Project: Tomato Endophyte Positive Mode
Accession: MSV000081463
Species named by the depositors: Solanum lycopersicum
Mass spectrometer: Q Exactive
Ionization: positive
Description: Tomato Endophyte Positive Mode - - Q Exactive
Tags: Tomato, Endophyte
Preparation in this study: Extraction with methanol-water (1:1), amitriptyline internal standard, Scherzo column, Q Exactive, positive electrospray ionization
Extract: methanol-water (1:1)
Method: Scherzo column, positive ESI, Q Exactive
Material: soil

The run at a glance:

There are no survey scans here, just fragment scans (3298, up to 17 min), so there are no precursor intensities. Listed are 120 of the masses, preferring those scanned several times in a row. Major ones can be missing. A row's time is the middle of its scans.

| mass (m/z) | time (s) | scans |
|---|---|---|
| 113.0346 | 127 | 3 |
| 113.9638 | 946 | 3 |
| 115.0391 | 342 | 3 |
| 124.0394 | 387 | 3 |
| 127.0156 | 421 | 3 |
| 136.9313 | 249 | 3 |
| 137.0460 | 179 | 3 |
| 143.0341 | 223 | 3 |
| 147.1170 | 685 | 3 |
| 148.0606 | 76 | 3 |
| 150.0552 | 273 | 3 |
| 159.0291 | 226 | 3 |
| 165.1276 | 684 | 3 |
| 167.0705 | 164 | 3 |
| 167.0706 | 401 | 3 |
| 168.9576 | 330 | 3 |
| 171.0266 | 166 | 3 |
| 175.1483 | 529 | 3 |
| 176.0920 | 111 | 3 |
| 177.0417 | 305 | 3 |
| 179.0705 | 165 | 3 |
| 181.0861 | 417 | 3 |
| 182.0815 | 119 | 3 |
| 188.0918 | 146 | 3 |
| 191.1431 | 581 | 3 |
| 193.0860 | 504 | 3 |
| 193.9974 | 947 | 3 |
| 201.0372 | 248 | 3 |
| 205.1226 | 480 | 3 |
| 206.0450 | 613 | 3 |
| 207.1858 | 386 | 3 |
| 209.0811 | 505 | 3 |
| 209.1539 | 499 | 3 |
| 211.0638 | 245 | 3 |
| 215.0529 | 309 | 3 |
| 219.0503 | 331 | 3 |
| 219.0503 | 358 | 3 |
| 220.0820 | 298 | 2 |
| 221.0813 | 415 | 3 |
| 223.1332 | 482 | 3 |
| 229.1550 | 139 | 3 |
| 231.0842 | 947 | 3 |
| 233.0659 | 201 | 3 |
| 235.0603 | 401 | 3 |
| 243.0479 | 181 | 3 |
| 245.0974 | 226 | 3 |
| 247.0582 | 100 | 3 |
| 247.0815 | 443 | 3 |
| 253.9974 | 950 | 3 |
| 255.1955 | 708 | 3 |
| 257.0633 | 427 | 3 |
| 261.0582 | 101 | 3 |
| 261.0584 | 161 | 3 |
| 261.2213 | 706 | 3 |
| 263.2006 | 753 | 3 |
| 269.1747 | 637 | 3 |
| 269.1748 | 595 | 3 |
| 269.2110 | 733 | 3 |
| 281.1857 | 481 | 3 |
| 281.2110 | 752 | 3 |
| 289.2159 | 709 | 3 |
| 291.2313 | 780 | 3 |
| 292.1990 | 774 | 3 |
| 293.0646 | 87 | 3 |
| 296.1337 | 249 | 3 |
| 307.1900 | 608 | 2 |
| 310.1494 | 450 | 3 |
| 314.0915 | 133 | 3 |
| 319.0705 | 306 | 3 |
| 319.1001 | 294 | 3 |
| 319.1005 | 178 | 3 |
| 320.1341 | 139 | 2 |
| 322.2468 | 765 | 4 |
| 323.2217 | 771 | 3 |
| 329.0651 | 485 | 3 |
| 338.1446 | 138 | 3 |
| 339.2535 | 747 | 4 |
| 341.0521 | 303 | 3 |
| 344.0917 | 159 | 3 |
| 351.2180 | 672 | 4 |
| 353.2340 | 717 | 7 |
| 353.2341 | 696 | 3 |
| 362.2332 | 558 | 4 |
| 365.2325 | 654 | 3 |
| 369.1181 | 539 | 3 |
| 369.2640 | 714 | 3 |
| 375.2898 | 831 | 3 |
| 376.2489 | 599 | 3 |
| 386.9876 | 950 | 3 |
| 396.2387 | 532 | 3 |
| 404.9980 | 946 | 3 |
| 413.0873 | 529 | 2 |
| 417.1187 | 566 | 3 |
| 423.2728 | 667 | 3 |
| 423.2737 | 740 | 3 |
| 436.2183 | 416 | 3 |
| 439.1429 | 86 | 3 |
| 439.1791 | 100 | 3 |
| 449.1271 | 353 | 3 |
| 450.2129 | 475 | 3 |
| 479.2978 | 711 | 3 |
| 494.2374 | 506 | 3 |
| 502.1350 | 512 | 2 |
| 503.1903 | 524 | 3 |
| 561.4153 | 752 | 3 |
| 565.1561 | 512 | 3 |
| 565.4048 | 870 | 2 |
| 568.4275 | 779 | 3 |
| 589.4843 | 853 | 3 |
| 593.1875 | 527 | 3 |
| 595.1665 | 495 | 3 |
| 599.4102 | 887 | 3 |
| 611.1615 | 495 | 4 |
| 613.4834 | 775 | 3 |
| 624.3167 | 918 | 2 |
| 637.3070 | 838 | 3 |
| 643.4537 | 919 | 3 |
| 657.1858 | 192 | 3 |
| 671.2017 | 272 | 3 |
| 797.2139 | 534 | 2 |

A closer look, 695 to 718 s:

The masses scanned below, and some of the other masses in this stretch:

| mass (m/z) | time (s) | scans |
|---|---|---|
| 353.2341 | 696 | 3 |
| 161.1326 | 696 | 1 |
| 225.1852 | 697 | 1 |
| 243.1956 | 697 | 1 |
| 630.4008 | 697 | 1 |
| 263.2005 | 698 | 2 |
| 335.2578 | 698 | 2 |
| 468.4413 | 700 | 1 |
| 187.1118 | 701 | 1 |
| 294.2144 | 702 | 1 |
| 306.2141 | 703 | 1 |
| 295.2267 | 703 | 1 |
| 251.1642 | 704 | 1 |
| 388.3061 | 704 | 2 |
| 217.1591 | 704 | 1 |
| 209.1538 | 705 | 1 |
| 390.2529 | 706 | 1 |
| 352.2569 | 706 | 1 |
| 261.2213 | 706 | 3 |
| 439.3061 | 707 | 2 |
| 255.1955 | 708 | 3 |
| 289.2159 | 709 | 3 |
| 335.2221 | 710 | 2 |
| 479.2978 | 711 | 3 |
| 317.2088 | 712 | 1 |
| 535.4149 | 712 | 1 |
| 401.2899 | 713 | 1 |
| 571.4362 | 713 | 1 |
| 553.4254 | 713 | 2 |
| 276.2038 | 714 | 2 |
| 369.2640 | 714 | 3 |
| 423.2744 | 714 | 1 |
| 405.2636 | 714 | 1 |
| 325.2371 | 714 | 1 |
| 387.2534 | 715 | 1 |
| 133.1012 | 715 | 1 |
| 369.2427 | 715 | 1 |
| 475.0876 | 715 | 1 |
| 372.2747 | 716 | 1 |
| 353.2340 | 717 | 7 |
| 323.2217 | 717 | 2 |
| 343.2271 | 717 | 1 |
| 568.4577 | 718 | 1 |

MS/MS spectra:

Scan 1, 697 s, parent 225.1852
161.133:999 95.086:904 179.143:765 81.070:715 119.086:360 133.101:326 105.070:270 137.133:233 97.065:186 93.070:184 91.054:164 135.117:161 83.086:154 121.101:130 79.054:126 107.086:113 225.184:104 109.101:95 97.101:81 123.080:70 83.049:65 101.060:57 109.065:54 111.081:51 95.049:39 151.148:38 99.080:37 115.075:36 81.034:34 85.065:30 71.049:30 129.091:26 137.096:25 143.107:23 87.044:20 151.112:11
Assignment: Composition C14H25O2+; not identified further. Confidence 1.00.
Peak formulas, by exact mass:
- 79.054 = C6H7+
- 81.070 = C6H9+
- 83.049 = C5H7O+
- 83.086 = C6H11+
- 91.054 = C7H7+
- 93.070 = C7H9+
- 95.086 = C7H11+
- 97.065 = C6H9O+
- 97.101 = C7H13+
- 101.060 = C5H9O2+
- 105.070 = C8H9+
- 107.086 = C8H11+
- 109.065 = C7H9O+
- 109.101 = C8H13+
- 111.081 = C7H11O+
- 119.086 = C9H11+
- 121.101 = C9H13+
- 123.080 = C8H11O+
- 135.117 = C10H15+
- 137.133 = C10H17+
- 161.133 = C12H17+
- 179.143 = C12H19O+
- 225.184 = C14H25O2+ precursor

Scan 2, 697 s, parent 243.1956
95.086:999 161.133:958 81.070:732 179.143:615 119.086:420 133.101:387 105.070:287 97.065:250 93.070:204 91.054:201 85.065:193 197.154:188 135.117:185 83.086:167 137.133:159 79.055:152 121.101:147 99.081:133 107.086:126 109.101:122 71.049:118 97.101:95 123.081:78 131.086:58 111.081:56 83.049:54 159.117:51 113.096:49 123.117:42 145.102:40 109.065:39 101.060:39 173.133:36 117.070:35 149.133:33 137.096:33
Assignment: A weak lead: FA 12:1;O ethyl ester, C14H26O3, [M+H]+. Confidence 0.65.
Peak formulas, by exact mass:
- 71.049 = C4H7O+
- 79.055 = C6H7+
- 81.070 = C6H9+
- 83.049 = C5H7O+
- 83.086 = C6H11+
- 85.065 = C5H9O+
- 91.054 = C7H7+
- 93.070 = C7H9+
- 95.086 = C7H11+
- 97.065 = C6H9O+
- 97.101 = C7H13+
- 99.081 = C6H11O+
- 105.070 = C8H9+
- 107.086 = C8H11+
- 109.101 = C8H13+
- 111.081 = C7H11O+
- 113.096 = C7H13O+
- 119.086 = C9H11+
- 121.101 = C9H13+
- 123.081 = C8H11O+
- 123.117 = C9H15+
- 131.086 = C10H11+
- 133.101 = C10H13+
- 137.133 = C10H17+
- 145.102 = C11H13+
- 159.117 = C12H15+
- 161.133 = C12H17+
- 179.143 = C12H19O+
- 197.154 = C12H21O2+

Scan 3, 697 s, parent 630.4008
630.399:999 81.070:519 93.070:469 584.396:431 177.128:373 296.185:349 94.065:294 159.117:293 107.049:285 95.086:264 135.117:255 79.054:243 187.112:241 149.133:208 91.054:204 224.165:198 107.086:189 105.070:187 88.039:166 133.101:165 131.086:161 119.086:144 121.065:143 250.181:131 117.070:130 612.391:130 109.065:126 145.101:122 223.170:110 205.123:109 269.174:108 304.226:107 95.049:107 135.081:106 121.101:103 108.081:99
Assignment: Ion formula probably C36H56NO8+. Confidence 0.76.
Peak formulas, by exact mass:
- 79.054 = C6H7+
- 81.070 = C6H9+
- 88.039 = C3H6NO2+
- 91.054 = C7H7+
- 93.070 = C7H9+
- 94.065 = C6H8N+
- 95.049 = C6H7O+
- 95.086 = C7H11+
- 105.070 = C8H9+
- 107.049 = C7H7O+
- 107.086 = C8H11+
- 108.081 = C7H10N+
- 109.065 = C7H9O+
- 117.070 = C9H9+
- 119.086 = C9H11+
- 121.065 = C8H9O+
- 121.101 = C9H13+
- 131.086 = C10H11+
- 133.101 = C10H13+
- 135.081 = C9H11O+
- 135.117 = C10H15+
- 145.101 = C11H13+
- 149.133 = C11H17+
- 159.117 = C12H15+
- 177.128 = C12H17O+
- 187.112 = C13H15O+
- 205.123 = C13H17O2+
- 223.170 = C14H23O2+
- 224.165 = C13H22NO2+
- 250.181 = C15H24NO2+
- 269.174 = C15H25O4+
- 296.185 = C16H26NO4+
- 584.396 = C35H54NO6+
- 612.391 = C36H54NO7+
- 630.399 = C36H56NO8+ precursor

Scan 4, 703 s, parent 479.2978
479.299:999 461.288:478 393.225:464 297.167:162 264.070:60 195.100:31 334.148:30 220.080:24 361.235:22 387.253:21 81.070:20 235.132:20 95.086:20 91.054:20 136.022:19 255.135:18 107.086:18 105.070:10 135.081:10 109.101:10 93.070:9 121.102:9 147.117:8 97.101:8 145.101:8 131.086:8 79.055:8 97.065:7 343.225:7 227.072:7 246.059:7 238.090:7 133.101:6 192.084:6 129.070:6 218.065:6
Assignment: C25H44NaO7+; most likely C25H44O7 as [M+Na]+. No structure assigned. Confidence 0.94.
Peak formulas, by exact mass:
- 81.070 = C6H9+
- 91.054 = C7H7+
- 95.086 = C7H11+
- 195.100 = C9H16NaO3+
- 235.132 = C12H20NaO3+
- 297.167 = C14H26NaO5+
- 361.235 = C20H34NaO4+
- 393.225 = C20H34NaO6+
- 461.288 = C25H42NaO6+
- 479.299 = C25H44NaO7+ precursor

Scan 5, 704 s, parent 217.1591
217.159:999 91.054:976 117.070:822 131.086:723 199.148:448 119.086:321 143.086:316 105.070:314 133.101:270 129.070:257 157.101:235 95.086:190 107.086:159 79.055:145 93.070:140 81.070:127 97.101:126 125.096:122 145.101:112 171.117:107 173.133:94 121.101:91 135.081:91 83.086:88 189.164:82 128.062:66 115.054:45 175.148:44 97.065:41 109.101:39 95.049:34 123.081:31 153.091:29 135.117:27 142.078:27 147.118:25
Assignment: Composition C15H21O+; not identified further. Confidence 1.00.
Peak formulas, by exact mass:
- 79.055 = C6H7+
- 81.070 = C6H9+
- 83.086 = C6H11+
- 91.054 = C7H7+
- 93.070 = C7H9+
- 95.086 = C7H11+
- 97.065 = C6H9O+
- 97.101 = C7H13+
- 105.070 = C8H9+
- 107.086 = C8H11+
- 115.054 = C9H7+
- 117.070 = C9H9+
- 119.086 = C9H11+
- 121.101 = C9H13+
- 125.096 = C8H13O+
- 129.070 = C10H9+
- 131.086 = C10H11+
- 133.101 = C10H13+
- 135.081 = C9H11O+
- 143.086 = C11H11+
- 145.101 = C11H13+
- 157.101 = C12H13+
- 171.117 = C13H15+
- 173.133 = C13H17+
- 175.148 = C13H19+
- 189.164 = C14H21+
- 199.148 = C15H19+
- 217.159 = C15H21O+ precursor

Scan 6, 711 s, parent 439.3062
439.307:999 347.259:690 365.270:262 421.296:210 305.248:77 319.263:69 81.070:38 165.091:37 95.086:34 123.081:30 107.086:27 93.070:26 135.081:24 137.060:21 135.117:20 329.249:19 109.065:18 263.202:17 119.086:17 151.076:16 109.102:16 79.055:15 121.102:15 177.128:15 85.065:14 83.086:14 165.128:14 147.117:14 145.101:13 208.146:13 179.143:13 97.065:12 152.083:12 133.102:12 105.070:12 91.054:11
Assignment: Composition C25H43O6+; not identified further. Confidence 0.99.
Peak formulas, by exact mass:
- 81.070 = C6H9+
- 95.086 = C7H11+
- 123.081 = C8H11O+
- 165.091 = C10H13O2+
- 305.248 = C20H33O2+
- 319.263 = C21H35O2+
- 347.259 = C22H35O3+
- 365.270 = C22H37O4+
- 421.296 = C25H41O5+
- 439.307 = C25H43O6+ precursor

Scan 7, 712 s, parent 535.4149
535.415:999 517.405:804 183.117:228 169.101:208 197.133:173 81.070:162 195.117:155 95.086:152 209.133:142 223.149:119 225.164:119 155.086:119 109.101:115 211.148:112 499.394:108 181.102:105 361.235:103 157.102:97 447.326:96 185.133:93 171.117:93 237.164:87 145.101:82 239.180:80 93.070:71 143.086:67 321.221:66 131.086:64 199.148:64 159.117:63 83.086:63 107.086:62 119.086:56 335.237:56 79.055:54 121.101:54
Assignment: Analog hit: Panaxatriol | CC1(C)CCCC(C)(C2CCC3(C)C2C(O)CC2C4(C)CCC(O)C(C)(C)C4C(O)CC23C)O1 | [M+H-H2O]+ | delta +76.0313 | +C6H4. (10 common, 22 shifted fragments) Ion formula C36H55O3+. The link is tentative.
Peak formulas, by exact mass:
- 79.055 = C6H7+
- 81.070 = C6H9+
- 83.086 = C6H11+
- 93.070 = C7H9+
- 95.086 = C7H11+
- 107.086 = C8H11+
- 109.101 = C8H13+
- 119.086 = C9H11+
- 121.101 = C9H13+
- 131.086 = C10H11+
- 143.086 = C11H11+
- 145.101 = C11H13+
- 155.086 = C12H11+
- 157.102 = C12H13+
- 159.117 = C12H15+
- 169.101 = C13H13+
- 171.117 = C13H15+
- 181.102 = C14H13+
- 183.117 = C14H15+
- 185.133 = C14H17+
- 195.117 = C15H15+
- 197.133 = C15H17+
- 199.148 = C15H19+
- 209.133 = C16H17+
- 211.148 = C16H19+
- 223.149 = C17H19+
- 225.164 = C17H21+
- 237.164 = C18H21+
- 239.180 = C18H23+
- 499.394 = C36H51O+
- 517.405 = C36H53O2+
- 535.415 = C36H55O3+ precursor

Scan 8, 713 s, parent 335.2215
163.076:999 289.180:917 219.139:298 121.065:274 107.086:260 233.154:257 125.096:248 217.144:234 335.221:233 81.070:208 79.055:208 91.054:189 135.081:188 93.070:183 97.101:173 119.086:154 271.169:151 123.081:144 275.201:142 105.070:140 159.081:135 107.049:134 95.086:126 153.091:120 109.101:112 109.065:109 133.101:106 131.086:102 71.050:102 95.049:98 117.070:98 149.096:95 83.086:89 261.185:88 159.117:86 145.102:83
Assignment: Composition C20H31O4+; not identified further. Confidence 0.99.
Peak formulas, by exact mass:
- 71.050 = C4H7O+
- 79.055 = C6H7+
- 81.070 = C6H9+
- 83.086 = C6H11+
- 91.054 = C7H7+
- 93.070 = C7H9+
- 95.049 = C6H7O+
- 95.086 = C7H11+
- 97.101 = C7H13+
- 105.070 = C8H9+
- 107.049 = C7H7O+
- 107.086 = C8H11+
- 109.065 = C7H9O+
- 109.101 = C8H13+
- 117.070 = C9H9+
- 119.086 = C9H11+
- 121.065 = C8H9O+
- 123.081 = C8H11O+
- 125.096 = C8H13O+
- 131.086 = C10H11+
- 133.101 = C10H13+
- 135.081 = C9H11O+
- 145.102 = C11H13+
- 149.096 = C10H13O+
- 153.091 = C9H13O2+
- 159.081 = C11H11O+
- 159.117 = C12H15+
- 163.076 = C10H11O2+
- 217.144 = C11H21O4+
- 219.139 = C14H19O2+
- 233.154 = C15H21O2+
- 261.185 = C17H25O2+
- 271.169 = C18H23O2+
- 275.201 = C18H27O2+
- 289.180 = C18H25O3+
- 335.221 = C20H31O4+ precursor

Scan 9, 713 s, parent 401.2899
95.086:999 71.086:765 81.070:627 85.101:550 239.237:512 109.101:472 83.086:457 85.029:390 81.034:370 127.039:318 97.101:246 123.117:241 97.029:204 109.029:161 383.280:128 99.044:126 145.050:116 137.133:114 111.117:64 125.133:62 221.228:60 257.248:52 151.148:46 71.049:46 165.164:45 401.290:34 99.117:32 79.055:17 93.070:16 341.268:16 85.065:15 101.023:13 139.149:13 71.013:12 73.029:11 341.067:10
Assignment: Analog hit: a known compound | CCCCCCCCCCCCCCCC(=O)OCC(O)c1oc(O)c(O)c1O | [M+H]+ | delta -13.9793 | +H2 -O. 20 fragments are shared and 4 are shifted. So [M+H]+ of C22H40O6. The link is tentative.
Peak formulas, by exact mass:
- 71.049 = C4H7O+
- 71.086 = C5H11+
- 81.034 = C5H5O+
- 81.070 = C6H9+
- 83.086 = C6H11+
- 85.029 = C4H5O2+
- 85.065 = C5H9O+
- 85.101 = C6H13+
- 95.086 = C7H11+
- 97.029 = C5H5O2+
- 97.101 = C7H13+
- 99.044 = C5H7O2+
- 99.117 = C7H15+
- 109.101 = C8H13+
- 111.117 = C8H15+
- 123.117 = C9H15+
- 125.133 = C9H17+
- 127.039 = C6H7O3+
- 137.133 = C10H17+
- 145.050 = C6H9O4+
- 151.148 = C11H19+
- 165.164 = C12H21+
- 239.237 = C16H31O+
- 257.248 = C16H33O2+
- 401.290 = C22H41O6+ precursor

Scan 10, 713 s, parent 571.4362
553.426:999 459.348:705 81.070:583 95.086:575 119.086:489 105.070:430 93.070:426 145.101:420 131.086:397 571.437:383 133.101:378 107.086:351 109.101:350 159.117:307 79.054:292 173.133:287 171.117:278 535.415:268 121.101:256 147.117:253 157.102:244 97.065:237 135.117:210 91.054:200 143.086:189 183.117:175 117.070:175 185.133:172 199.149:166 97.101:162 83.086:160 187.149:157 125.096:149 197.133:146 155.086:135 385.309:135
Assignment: Composition C36H59O5+; not identified further. Confidence 0.96.
Peak formulas, by exact mass:
- 79.054 = C6H7+
- 81.070 = C6H9+
- 83.086 = C6H11+
- 91.054 = C7H7+
- 93.070 = C7H9+
- 95.086 = C7H11+
- 97.065 = C6H9O+
- 97.101 = C7H13+
- 105.070 = C8H9+
- 107.086 = C8H11+
- 109.101 = C8H13+
- 117.070 = C9H9+
- 119.086 = C9H11+
- 121.101 = C9H13+
- 125.096 = C8H13O+
- 131.086 = C10H11+
- 133.101 = C10H13+
- 135.117 = C10H15+
- 143.086 = C11H11+
- 145.101 = C11H13+
- 147.117 = C11H15+
- 155.086 = C12H11+
- 157.102 = C12H13+
- 159.117 = C12H15+
- 171.117 = C13H15+
- 173.133 = C13H17+
- 183.117 = C14H15+
- 185.133 = C14H17+
- 187.149 = C14H19+
- 197.133 = C15H17+
- 199.149 = C15H19+
- 385.309 = C26H41O2+
- 459.348 = C29H47O4+
- 535.415 = C36H55O3+
- 553.426 = C36H57O4+
- 571.437 = C36H59O5+ precursor

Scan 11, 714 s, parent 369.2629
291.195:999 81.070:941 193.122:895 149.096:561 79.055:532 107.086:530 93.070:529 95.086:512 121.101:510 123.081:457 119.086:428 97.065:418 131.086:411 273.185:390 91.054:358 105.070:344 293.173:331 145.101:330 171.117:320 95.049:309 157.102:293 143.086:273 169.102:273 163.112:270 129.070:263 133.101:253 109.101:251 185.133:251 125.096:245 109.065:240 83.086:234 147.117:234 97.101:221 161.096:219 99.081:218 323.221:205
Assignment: Composition C21H37O5+; not identified further. Another ion of the same compound would help confirm this. Confidence 0.91.
Peak formulas, by exact mass:
- 79.055 = C6H7+
- 81.070 = C6H9+
- 83.086 = C6H11+
- 91.054 = C7H7+
- 93.070 = C7H9+
- 95.049 = C6H7O+
- 95.086 = C7H11+
- 97.065 = C6H9O+
- 97.101 = C7H13+
- 99.081 = C6H11O+
- 105.070 = C8H9+
- 107.086 = C8H11+
- 109.065 = C7H9O+
- 109.101 = C8H13+
- 119.086 = C9H11+
- 121.101 = C9H13+
- 123.081 = C8H11O+
- 125.096 = C8H13O+
- 129.070 = C10H9+
- 131.086 = C10H11+
- 133.101 = C10H13+
- 143.086 = C11H11+
- 145.101 = C11H13+
- 147.117 = C11H15+
- 149.096 = C10H13O+
- 157.102 = C12H13+
- 161.096 = C11H13O+
- 163.112 = C11H15O+
- 169.102 = C13H13+
- 171.117 = C13H15+
- 185.133 = C14H17+
- 193.122 = C12H17O2+
- 273.185 = C18H25O2+
- 291.195 = C18H27O3+
- 323.221 = C19H31O4+

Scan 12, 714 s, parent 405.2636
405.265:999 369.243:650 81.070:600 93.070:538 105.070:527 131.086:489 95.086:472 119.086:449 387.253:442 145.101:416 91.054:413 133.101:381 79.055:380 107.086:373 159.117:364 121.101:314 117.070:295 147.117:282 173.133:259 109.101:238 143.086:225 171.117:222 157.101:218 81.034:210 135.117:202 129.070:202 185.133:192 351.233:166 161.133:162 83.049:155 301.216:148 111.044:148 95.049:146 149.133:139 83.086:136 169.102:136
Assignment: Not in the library, but it fragments like Bufalin (CC12CCC(O)CC1CCC1C2CCC2(C)C(c3ccc(=O)oc3)CCC12O) offset by +18.0106 = +H2O. 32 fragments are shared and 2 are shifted. That gives C24H37O5+. Probably water added: a hydrated form, or a less dehydrated ion of the same compound; the site is not known. The link is tentative.
Peak formulas, by exact mass:
- 79.055 = C6H7+
- 81.070 = C6H9+
- 83.086 = C6H11+
- 91.054 = C7H7+
- 93.070 = C7H9+
- 95.086 = C7H11+
- 105.070 = C8H9+
- 107.086 = C8H11+
- 109.101 = C8H13+
- 117.070 = C9H9+
- 119.086 = C9H11+
- 121.101 = C9H13+
- 129.070 = C10H9+
- 131.086 = C10H11+
- 133.101 = C10H13+
- 135.117 = C10H15+
- 143.086 = C11H11+
- 145.101 = C11H13+
- 147.117 = C11H15+
- 149.133 = C11H17+
- 157.101 = C12H13+
- 159.117 = C12H15+
- 161.133 = C12H17+
- 169.102 = C13H13+
- 171.117 = C13H15+
- 173.133 = C13H17+
- 185.133 = C14H17+
- 351.233 = C24H31O2+
- 369.243 = C24H33O3+
- 387.253 = C24H35O4+
- 405.265 = C24H37O5+ precursor

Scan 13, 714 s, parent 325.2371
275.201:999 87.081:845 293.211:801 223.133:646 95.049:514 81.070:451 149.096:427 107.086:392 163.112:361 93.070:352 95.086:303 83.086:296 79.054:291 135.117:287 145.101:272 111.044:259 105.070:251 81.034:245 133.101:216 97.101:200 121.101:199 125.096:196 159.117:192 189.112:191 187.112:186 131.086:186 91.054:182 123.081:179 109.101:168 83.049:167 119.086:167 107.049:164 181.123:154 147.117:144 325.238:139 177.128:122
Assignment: Composition C19H33O4+; not identified further. Confidence 0.99.
Peak formulas, by exact mass:
- 79.054 = C6H7+
- 81.034 = C5H5O+
- 81.070 = C6H9+
- 83.049 = C5H7O+
- 83.086 = C6H11+
- 87.081 = C5H11O+
- 91.054 = C7H7+
- 93.070 = C7H9+
- 95.049 = C6H7O+
- 95.086 = C7H11+
- 97.101 = C7H13+
- 105.070 = C8H9+
- 107.049 = C7H7O+
- 107.086 = C8H11+
- 109.101 = C8H13+
- 111.044 = C6H7O2+
- 119.086 = C9H11+
- 121.101 = C9H13+
- 123.081 = C8H11O+
- 125.096 = C8H13O+
- 131.086 = C10H11+
- 133.101 = C10H13+
- 135.117 = C10H15+
- 145.101 = C11H13+
- 147.117 = C11H15+
- 149.096 = C10H13O+
- 159.117 = C12H15+
- 163.112 = C11H15O+
- 177.128 = C12H17O+
- 181.123 = C11H17O2+
- 189.112 = C9H17O4+
- 223.133 = C13H19O3+
- 275.201 = C18H27O2+
- 293.211 = C18H29O3+
- 325.238 = C19H33O4+ precursor

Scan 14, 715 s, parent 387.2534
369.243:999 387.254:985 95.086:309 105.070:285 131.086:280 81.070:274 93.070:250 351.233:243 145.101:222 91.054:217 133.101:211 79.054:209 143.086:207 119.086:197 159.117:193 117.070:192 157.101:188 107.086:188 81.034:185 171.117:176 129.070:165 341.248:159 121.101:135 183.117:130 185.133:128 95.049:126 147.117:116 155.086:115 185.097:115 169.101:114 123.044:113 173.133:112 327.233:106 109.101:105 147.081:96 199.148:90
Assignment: Composition C24H35O4+; not identified further. Confidence 1.00. Class: Steroids and steroid derivatives.
Peak formulas, by exact mass:
- 79.054 = C6H7+
- 81.034 = C5H5O+
- 81.070 = C6H9+
- 91.054 = C7H7+
- 93.070 = C7H9+
- 95.049 = C6H7O+
- 95.086 = C7H11+
- 105.070 = C8H9+
- 107.086 = C8H11+
- 109.101 = C8H13+
- 117.070 = C9H9+
- 119.086 = C9H11+
- 121.101 = C9H13+
- 123.044 = C7H7O2+
- 129.070 = C10H9+
- 131.086 = C10H11+
- 133.101 = C10H13+
- 143.086 = C11H11+
- 145.101 = C11H13+
- 147.081 = C10H11O+
- 147.117 = C11H15+
- 155.086 = C12H11+
- 157.101 = C12H13+
- 159.117 = C12H15+
- 169.101 = C13H13+
- 171.117 = C13H15+
- 173.133 = C13H17+
- 183.117 = C14H15+
- 185.097 = C13H13O+
- 185.133 = C14H17+
- 199.148 = C15H19+
- 327.233 = C22H31O2+
- 341.248 = C23H33O2+
- 351.233 = C24H31O2+
- 369.243 = C24H33O3+
- 387.254 = C24H35O4+ precursor

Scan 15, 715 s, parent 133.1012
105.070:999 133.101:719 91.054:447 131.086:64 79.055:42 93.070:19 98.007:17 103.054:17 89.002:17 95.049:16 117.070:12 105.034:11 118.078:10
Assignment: Composition C10H13+; not identified further. Confidence 1.00.
Peak formulas, by exact mass:
- 79.055 = C6H7+
- 91.054 = C7H7+
- 105.070 = C8H9+
- 133.101 = C10H13+ precursor

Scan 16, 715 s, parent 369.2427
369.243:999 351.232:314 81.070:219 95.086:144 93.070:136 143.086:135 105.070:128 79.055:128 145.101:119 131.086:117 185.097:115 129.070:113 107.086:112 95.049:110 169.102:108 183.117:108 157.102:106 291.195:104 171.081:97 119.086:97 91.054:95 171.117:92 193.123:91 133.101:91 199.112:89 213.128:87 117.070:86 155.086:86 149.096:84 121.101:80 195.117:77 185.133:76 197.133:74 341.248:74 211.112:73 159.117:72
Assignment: Ion formula probably C24H33O3+. Confidence 0.78.
Peak formulas, by exact mass:
- 79.055 = C6H7+
- 81.070 = C6H9+
- 91.054 = C7H7+
- 93.070 = C7H9+
- 95.049 = C6H7O+
- 95.086 = C7H11+
- 105.070 = C8H9+
- 107.086 = C8H11+
- 117.070 = C9H9+
- 119.086 = C9H11+
- 121.101 = C9H13+
- 129.070 = C10H9+
- 131.086 = C10H11+
- 133.101 = C10H13+
- 143.086 = C11H11+
- 145.101 = C11H13+
- 149.096 = C10H13O+
- 155.086 = C12H11+
- 157.102 = C12H13+
- 159.117 = C12H15+
- 169.102 = C13H13+
- 171.081 = C12H11O+
- 171.117 = C13H15+
- 183.117 = C14H15+
- 185.097 = C13H13O+
- 185.133 = C14H17+
- 193.123 = C12H17O2+
- 195.117 = C15H15+
- 197.133 = C15H17+
- 199.112 = C14H15O+
- 211.112 = C15H15O+
- 213.128 = C15H17O+
- 291.195 = C18H27O3+
- 341.248 = C23H33O2+
- 351.232 = C24H31O2+
- 369.243 = C24H33O3+ precursor

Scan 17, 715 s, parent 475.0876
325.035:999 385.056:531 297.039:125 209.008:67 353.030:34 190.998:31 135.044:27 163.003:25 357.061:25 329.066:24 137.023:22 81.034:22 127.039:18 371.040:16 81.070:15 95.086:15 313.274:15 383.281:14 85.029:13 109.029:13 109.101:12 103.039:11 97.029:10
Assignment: Composition C22H19O12+; not identified further. Confidence 0.97.
Peak formulas, by exact mass:
- 209.008 = C9H5O6+
- 297.039 = C16H9O6+
- 325.035 = C17H9O7+
- 385.056 = C19H13O9+

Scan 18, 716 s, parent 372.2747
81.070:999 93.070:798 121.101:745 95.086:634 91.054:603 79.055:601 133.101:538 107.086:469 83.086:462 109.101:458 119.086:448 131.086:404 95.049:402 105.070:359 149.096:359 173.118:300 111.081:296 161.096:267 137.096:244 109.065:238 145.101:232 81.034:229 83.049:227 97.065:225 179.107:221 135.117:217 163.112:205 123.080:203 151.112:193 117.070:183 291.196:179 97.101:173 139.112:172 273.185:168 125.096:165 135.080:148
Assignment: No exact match. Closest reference: MG 18:3 ([M+NH4]+ 370.2952), shifted by +1.9793 (+O -CH2). 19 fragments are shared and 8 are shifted. So [M+NH4]+ of C20H34O5. The link is tentative.
Peak formulas, by exact mass:
- 79.055 = C6H7+
- 81.034 = C5H5O+
- 81.070 = C6H9+
- 83.049 = C5H7O+
- 83.086 = C6H11+
- 91.054 = C7H7+
- 93.070 = C7H9+
- 95.049 = C6H7O+
- 95.086 = C7H11+
- 97.065 = C6H9O+
- 105.070 = C8H9+
- 107.086 = C8H11+
- 109.065 = C7H9O+
- 109.101 = C8H13+
- 111.081 = C7H11O+
- 117.070 = C9H9+
- 119.086 = C9H11+
- 121.101 = C9H13+
- 123.080 = C8H11O+
- 125.096 = C8H13O+
- 131.086 = C10H11+
- 133.101 = C10H13+
- 135.080 = C9H11O+
- 135.117 = C10H15+
- 137.096 = C9H13O+
- 145.101 = C11H13+
- 149.096 = C10H13O+
- 151.112 = C10H15O+
- 161.096 = C11H13O+
- 163.112 = C11H15O+

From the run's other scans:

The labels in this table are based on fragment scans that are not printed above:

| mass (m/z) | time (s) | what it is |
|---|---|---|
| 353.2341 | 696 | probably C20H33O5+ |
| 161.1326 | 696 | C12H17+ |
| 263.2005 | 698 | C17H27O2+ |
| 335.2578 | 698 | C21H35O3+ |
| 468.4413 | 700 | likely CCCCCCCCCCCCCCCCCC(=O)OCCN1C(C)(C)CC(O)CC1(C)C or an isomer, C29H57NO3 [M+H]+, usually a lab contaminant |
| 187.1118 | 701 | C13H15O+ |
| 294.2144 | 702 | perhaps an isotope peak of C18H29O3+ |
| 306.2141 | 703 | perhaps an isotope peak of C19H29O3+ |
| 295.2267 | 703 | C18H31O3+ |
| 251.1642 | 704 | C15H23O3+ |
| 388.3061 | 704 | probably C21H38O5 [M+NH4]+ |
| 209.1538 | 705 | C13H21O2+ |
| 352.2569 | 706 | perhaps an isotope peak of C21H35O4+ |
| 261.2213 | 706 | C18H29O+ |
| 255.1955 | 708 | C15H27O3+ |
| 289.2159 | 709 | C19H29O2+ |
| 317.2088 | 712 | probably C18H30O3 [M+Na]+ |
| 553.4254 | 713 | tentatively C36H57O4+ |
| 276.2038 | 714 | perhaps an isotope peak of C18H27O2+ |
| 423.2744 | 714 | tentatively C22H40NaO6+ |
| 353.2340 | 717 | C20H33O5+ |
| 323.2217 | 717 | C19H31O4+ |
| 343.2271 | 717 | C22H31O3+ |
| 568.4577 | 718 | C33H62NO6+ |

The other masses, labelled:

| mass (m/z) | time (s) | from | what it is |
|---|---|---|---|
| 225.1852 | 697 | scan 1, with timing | probably [M+H-H2O]+ of the molecule that gives 243.1956 (tentatively FA 12:1;O ethyl ester) |
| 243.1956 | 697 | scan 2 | tentatively FA 12:1;O ethyl ester, C14H26O3 [M+H]+ |
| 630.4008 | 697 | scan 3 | tentatively C36H56NO8+ |
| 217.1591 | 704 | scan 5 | C15H21O+ |
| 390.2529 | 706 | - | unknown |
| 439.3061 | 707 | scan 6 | C25H43O6+ |
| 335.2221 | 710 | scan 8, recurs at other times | C20H31O4+ (perhaps background, or a peak's tail) |
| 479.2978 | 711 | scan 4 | probably C25H44O7 [M+Na]+ |
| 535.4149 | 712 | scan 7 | C36H55O3+ |
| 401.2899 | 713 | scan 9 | probably C22H40O6 [M+H]+ |
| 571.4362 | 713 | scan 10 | C36H59O5+ |
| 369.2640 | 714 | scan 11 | probably C21H37O5+ |
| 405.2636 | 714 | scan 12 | C24H37O5+ |
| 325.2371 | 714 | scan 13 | C19H33O4+ |
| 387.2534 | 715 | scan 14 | C24H35O4+ |
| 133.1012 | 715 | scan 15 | C10H13+ |
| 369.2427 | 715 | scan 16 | tentatively C24H33O3+ |
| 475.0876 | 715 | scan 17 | C22H19O12+ |
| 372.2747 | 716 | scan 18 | probably C20H34O5 [M+NH4]+ |

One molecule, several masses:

- At 697 s, 2 masses probably come from one molecule, tentatively FA 12:1;O ethyl ester (C14H26O3): 243.1956 [M+H]+ and 225.1852 [M+H-H2O]+.